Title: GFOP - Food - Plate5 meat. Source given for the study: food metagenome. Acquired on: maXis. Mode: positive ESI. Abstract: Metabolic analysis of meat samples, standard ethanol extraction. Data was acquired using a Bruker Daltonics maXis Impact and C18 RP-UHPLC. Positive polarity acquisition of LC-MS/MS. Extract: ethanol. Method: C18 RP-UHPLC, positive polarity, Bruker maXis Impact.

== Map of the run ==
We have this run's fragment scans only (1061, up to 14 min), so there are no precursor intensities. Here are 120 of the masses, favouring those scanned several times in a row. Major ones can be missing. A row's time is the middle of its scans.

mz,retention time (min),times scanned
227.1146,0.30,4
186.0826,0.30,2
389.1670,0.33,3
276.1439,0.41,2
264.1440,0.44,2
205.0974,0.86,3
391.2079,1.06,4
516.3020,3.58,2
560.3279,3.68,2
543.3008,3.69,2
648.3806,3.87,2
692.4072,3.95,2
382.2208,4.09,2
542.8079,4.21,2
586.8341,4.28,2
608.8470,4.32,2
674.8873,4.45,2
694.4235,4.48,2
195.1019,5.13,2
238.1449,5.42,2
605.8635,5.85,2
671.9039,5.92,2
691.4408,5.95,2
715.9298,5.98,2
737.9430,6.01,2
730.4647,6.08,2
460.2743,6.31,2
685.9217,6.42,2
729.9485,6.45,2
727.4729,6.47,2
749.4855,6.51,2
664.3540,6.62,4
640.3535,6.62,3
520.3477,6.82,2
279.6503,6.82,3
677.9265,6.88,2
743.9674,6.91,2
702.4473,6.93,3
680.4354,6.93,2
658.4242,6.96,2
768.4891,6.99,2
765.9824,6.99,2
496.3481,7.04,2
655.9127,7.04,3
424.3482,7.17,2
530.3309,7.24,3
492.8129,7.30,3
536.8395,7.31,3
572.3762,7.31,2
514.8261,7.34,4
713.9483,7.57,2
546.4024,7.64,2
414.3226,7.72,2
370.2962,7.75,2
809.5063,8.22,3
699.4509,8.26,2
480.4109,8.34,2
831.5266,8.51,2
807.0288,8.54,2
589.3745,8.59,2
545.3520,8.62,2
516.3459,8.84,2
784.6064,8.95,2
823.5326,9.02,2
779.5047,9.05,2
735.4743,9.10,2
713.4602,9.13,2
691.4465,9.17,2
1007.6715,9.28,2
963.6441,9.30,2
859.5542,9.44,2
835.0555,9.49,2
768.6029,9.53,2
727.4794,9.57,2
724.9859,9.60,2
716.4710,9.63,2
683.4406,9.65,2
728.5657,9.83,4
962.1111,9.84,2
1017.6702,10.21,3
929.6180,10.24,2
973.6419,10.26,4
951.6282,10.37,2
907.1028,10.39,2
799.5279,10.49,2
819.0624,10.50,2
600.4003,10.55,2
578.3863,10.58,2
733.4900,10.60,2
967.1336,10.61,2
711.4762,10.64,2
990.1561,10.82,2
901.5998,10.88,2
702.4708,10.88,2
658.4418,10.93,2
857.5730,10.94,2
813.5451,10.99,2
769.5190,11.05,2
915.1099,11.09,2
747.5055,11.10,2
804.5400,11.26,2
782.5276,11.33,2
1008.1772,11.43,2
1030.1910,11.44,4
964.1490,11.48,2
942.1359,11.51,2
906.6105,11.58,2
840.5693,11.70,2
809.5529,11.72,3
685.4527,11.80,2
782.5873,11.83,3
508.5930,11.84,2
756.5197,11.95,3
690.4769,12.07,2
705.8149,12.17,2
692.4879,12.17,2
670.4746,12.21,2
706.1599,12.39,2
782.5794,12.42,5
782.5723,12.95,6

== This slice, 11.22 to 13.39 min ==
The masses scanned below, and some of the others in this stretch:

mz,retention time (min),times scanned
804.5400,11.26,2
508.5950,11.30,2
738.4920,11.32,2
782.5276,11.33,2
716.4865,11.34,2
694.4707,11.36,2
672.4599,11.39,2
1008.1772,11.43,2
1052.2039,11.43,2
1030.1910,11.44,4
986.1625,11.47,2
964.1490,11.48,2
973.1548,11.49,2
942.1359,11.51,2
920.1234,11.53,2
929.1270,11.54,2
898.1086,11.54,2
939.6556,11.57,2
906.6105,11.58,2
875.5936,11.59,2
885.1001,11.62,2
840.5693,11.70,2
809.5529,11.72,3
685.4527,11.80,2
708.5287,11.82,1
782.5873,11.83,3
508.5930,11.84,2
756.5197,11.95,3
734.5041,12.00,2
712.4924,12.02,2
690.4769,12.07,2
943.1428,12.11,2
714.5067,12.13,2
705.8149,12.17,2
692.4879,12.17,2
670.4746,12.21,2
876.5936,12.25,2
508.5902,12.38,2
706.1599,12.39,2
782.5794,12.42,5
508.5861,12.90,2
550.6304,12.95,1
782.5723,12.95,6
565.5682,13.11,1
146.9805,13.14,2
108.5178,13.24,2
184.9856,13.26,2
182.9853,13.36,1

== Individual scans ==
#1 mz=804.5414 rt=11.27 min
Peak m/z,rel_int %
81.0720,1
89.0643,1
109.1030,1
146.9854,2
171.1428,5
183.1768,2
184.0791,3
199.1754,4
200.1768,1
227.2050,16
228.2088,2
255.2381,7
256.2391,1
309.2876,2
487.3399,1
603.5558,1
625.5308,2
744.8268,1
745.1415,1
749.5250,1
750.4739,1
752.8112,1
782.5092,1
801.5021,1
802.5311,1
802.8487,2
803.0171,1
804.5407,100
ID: Fragments with one fitting formula: 109.1030 C8H13+, 81.0720 C6H9+. No formula scored well. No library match.

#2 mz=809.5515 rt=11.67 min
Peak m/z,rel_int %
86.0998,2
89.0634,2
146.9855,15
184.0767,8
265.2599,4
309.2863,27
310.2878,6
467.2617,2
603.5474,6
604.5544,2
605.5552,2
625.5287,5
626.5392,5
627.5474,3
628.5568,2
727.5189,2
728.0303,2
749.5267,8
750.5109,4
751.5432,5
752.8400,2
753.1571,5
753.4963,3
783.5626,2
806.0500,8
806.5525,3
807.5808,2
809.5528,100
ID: Precursor loses C4H8 to 753.4963, C2H4O2 to 749.5267. No formula scored well. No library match.

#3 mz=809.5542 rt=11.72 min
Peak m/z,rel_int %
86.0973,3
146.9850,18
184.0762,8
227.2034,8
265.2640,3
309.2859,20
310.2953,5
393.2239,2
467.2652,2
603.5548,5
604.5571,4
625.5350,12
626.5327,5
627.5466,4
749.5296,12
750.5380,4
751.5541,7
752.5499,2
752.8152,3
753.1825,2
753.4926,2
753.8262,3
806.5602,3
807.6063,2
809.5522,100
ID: Precursor loses C4H8 to 753.4926, C2H4O2 to 749.5296. Fragments with one fitting formula: 86.0973 C5H12N+. No formula scored well. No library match.

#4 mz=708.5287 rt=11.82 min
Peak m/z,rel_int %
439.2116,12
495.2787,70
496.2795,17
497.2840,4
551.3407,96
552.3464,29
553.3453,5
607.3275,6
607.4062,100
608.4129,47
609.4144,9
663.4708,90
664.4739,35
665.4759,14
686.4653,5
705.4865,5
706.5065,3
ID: Precursor loses C2H7N to 663.4708. Formula candidates: C37H74NO11+ 0.12. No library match.

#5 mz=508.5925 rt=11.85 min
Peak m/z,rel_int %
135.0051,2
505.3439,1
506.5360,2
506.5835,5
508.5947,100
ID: Reads as inorganic or metal-containing ion. Estimated probability 0.80.

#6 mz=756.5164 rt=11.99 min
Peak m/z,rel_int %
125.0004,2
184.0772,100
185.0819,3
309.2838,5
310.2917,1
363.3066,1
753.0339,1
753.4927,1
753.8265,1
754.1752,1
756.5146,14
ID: Formula candidates: C41H75NO9P+ 0.16. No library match.

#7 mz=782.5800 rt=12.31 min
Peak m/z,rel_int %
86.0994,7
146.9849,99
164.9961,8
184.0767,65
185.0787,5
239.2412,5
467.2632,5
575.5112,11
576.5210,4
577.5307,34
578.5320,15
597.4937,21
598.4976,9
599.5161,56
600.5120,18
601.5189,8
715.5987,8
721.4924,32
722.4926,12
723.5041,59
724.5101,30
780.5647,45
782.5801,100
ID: Ion C42H82NNaO8P+, likely [M+Na]+ of C42H82NO8P; structure open. Estimated probability 0.89.
Fragment ions: 146.9849: C4H4O4P+ | 184.0767: C12H10NO+ | 575.5112: C37H67O4+ | 723.5041: C39H73NaO8P+ (loss of C3H9N)

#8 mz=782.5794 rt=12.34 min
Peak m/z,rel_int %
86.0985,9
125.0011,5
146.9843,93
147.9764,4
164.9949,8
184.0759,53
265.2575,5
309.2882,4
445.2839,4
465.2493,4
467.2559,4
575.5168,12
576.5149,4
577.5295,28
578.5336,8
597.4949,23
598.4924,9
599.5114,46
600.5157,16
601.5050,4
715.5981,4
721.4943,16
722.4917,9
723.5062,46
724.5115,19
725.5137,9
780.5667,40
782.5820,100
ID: Precursor loses C3H9N to 723.5062. Fragments with one fitting formula: 86.0985 C5H12N+. No formula scored well. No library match.

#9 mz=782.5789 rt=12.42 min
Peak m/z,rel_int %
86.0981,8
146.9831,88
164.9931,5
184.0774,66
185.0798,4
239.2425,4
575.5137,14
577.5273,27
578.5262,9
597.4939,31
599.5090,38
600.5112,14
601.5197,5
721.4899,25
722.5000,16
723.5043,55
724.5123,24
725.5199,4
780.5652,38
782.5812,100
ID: Precursor loses C3H9N to 723.5043. Fragments with one fitting formula: 86.0981 C5H12N+. No formula scored well. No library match.

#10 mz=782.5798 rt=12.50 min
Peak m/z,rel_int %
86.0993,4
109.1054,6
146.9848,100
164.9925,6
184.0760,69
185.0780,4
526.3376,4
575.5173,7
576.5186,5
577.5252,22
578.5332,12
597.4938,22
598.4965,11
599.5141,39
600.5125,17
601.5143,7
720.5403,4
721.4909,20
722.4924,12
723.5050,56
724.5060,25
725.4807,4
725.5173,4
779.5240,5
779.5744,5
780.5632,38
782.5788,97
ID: Ion C42H82NNaO8P+, likely [M+Na]+ of C42H82NO8P; structure open. Estimated probability 0.89.
Fragment ions: 146.9848: C4H4O4P+ | 164.9925: C2H7NaO5P+ | 723.5050: C39H73NaO8P+ (loss of C3H9N) | 725.5173: C39H75NaO8P+ (loss of C3H7N) | 782.5788: precursor

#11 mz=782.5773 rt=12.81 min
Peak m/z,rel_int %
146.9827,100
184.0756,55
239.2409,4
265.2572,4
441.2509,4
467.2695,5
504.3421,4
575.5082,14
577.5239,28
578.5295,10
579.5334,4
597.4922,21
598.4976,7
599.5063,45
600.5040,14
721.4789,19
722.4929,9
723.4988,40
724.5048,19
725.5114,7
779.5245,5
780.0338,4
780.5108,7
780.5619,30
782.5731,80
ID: Probably PC 34:1, C42H82NO8P, as [M+Na]+. Estimated probability 0.85.
Fragment ions: 146.9827: C2H5NaO4P+ | 239.2409: C16H31O+ | 723.4988: C39H73NaO8P+ (loss of C3H9N) | 725.5114: C39H75NaO8P+ (loss of C3H7N) | 782.5731: precursor

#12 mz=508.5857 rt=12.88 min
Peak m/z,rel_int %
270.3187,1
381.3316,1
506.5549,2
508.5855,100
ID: Tentative composition C35H74N+. This scan alone may not settle the call.

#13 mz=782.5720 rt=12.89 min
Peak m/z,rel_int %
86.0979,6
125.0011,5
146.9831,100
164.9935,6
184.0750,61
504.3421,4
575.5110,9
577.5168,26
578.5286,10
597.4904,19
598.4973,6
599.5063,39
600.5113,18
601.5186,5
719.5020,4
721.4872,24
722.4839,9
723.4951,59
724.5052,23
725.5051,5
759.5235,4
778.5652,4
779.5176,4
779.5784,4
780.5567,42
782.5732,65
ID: Probably PC 34:1, C42H82NO8P, as [M+Na]+. Estimated probability 0.86.
Fragment ions: 86.0979: C5H12N+ | 164.9935: C2H7NaO5P+ | 575.5110: C37H67O4+ | 723.4951: C39H73NaO8P+ (loss of C3H9N) | 725.5051: C39H75NaO8P+ (loss of C3H7N) | 782.5732: precursor

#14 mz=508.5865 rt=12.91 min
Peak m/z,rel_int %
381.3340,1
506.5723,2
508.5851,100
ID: Tentative composition C35H74N+. This scan alone may not settle the call.

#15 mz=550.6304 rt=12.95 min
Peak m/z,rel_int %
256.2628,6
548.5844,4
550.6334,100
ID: Ion formula C38H80N+; adduct and structure open. This scan alone may not settle the call.

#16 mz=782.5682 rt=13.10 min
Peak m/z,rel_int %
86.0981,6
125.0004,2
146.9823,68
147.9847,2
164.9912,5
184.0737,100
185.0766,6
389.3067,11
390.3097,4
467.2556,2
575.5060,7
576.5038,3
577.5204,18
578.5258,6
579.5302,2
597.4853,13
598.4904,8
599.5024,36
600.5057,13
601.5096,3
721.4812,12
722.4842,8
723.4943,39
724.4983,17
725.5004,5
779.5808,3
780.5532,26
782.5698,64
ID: Ion formula C42H82NNaO8P+; adduct and structure open. Estimated probability 0.97.
Fragment ions: 86.0981: C5H12N+ | 146.9823: C2H5NaO4P+ | 723.4943: C39H73NaO8P+ (loss of C3H9N) | 782.5698: precursor

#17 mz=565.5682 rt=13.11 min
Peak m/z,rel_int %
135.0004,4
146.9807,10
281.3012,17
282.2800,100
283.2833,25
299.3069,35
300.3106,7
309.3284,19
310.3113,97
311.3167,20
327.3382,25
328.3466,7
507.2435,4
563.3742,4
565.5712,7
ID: [M+H]+ of C36H72N2O2; a weak lead is N-[2-(hexadecanoylamino)ethyl]octadecanamide, CCCCCCCCCCCCCCCCCC(=O)NCCNC(=O)CCCCCCCCCCCCCCC or something close to it. Estimated probability 0.65.
Fragment ions: 282.2800: C18H36NO+ | 299.3069: C18H39N2O+ | 309.3284: C20H41N2+ | 310.3113: C20H40NO+ | 327.3382: C20H43N2O+ | 565.5712: precursor

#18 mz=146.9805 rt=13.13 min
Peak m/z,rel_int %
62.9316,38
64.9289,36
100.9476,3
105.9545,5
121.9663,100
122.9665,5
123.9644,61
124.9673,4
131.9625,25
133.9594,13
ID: Reads as inorganic or metal-containing ion. Estimated probability 0.80.

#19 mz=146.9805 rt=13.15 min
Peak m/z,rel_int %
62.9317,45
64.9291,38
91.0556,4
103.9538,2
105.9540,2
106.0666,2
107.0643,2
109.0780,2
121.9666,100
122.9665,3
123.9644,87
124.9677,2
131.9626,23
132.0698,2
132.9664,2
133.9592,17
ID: Reads as inorganic or metal-containing ion. Estimated probability 0.80.

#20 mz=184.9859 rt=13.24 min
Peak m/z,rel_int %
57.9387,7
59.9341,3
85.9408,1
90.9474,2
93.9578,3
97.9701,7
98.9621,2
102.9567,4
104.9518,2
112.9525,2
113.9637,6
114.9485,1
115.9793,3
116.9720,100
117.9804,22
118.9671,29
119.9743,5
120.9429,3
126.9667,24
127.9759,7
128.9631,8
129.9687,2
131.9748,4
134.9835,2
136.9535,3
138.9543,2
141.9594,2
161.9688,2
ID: Reads as inorganic or metal-containing ion. Estimated probability 0.80.

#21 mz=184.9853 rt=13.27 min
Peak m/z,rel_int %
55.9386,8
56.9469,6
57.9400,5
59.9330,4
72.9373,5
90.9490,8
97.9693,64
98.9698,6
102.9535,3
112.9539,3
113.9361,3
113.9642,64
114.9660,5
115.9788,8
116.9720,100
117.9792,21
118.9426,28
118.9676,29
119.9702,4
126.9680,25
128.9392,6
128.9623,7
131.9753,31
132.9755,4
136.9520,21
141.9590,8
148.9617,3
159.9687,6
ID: Reads as inorganic or metal-containing ion. Estimated probability 0.80.

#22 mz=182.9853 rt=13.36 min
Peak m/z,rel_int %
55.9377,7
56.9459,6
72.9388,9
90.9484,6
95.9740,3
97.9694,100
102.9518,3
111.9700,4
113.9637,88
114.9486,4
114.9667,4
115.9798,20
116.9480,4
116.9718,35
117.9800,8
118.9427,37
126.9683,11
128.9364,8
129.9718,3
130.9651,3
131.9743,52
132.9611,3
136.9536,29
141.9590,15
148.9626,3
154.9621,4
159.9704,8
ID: Reads as inorganic or metal-containing ion. Estimated probability 0.80.

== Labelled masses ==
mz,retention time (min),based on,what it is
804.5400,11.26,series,"likely an ethoxylated polymer, one of a series 44.026 Da apart in neutral mass"
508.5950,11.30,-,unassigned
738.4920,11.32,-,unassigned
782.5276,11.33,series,"likely an ethoxylated polymer, one of a series 44.026 Da apart in neutral mass"
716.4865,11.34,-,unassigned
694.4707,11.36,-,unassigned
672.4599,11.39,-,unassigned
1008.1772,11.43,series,"likely an ethoxylated polymer, one of a series 44.026 Da apart in neutral mass"
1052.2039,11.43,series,"likely an ethoxylated polymer, one of a series 44.026 Da apart in neutral mass"
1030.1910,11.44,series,"likely an ethoxylated polymer, one of a series 44.026 Da apart in neutral mass"
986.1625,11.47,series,"likely an ethoxylated polymer, one of a series 44.026 Da apart in neutral mass"
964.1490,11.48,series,"likely an ethoxylated polymer, one of a series 44.026 Da apart in neutral mass"
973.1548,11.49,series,"likely an ethoxylated polymer, one of a series 44.026 Da apart in neutral mass"
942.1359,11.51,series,"likely an ethoxylated polymer, one of a series 44.026 Da apart in neutral mass"
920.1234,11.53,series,"likely an ethoxylated polymer, one of a series 44.026 Da apart in neutral mass"
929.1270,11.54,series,"likely an ethoxylated polymer, one of a series 44.026 Da apart in neutral mass"
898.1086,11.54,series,"likely an ethoxylated polymer, one of a series 44.026 Da apart in neutral mass"
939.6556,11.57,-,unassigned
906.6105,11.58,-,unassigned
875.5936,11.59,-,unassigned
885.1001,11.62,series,"likely an ethoxylated polymer, one of a series 44.026 Da apart in neutral mass"
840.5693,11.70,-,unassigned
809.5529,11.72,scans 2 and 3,unassigned
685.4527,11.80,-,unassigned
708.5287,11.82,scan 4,unassigned
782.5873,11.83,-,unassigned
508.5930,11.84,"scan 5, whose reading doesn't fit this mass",unassigned
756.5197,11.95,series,"likely an ethoxylated polymer, one of a series 44.026 Da apart in neutral mass"
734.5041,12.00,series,"likely an ethoxylated polymer, one of a series 44.026 Da apart in neutral mass"
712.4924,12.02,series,"likely an ethoxylated polymer, one of a series 44.026 Da apart in neutral mass"
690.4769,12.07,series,"likely an ethoxylated polymer, one of a series 44.026 Da apart in neutral mass"
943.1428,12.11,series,"likely an ethoxylated polymer, one of a series 44.026 Da apart in neutral mass"
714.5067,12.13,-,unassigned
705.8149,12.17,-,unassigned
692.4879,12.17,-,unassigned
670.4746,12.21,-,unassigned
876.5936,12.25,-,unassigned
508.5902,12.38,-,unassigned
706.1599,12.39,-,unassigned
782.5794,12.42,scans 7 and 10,probably C42H82NO8P [M+Na]+
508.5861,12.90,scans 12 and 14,tentatively C35H74N+
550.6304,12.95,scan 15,probably C38H80N+
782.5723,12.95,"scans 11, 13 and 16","likely PC 34:1, C42H82NO8P [M+Na]+"
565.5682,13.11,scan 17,"tentatively N-[2-(hexadecanoylamino)ethyl]octadecanamide or an isomer, C36H72N2O2 [M+H]+, usually a lab contaminant"
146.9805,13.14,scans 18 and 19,probably an inorganic or metal-containing ion
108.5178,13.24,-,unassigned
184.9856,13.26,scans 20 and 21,probably an inorganic or metal-containing ion
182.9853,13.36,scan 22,probably an inorganic or metal-containing ion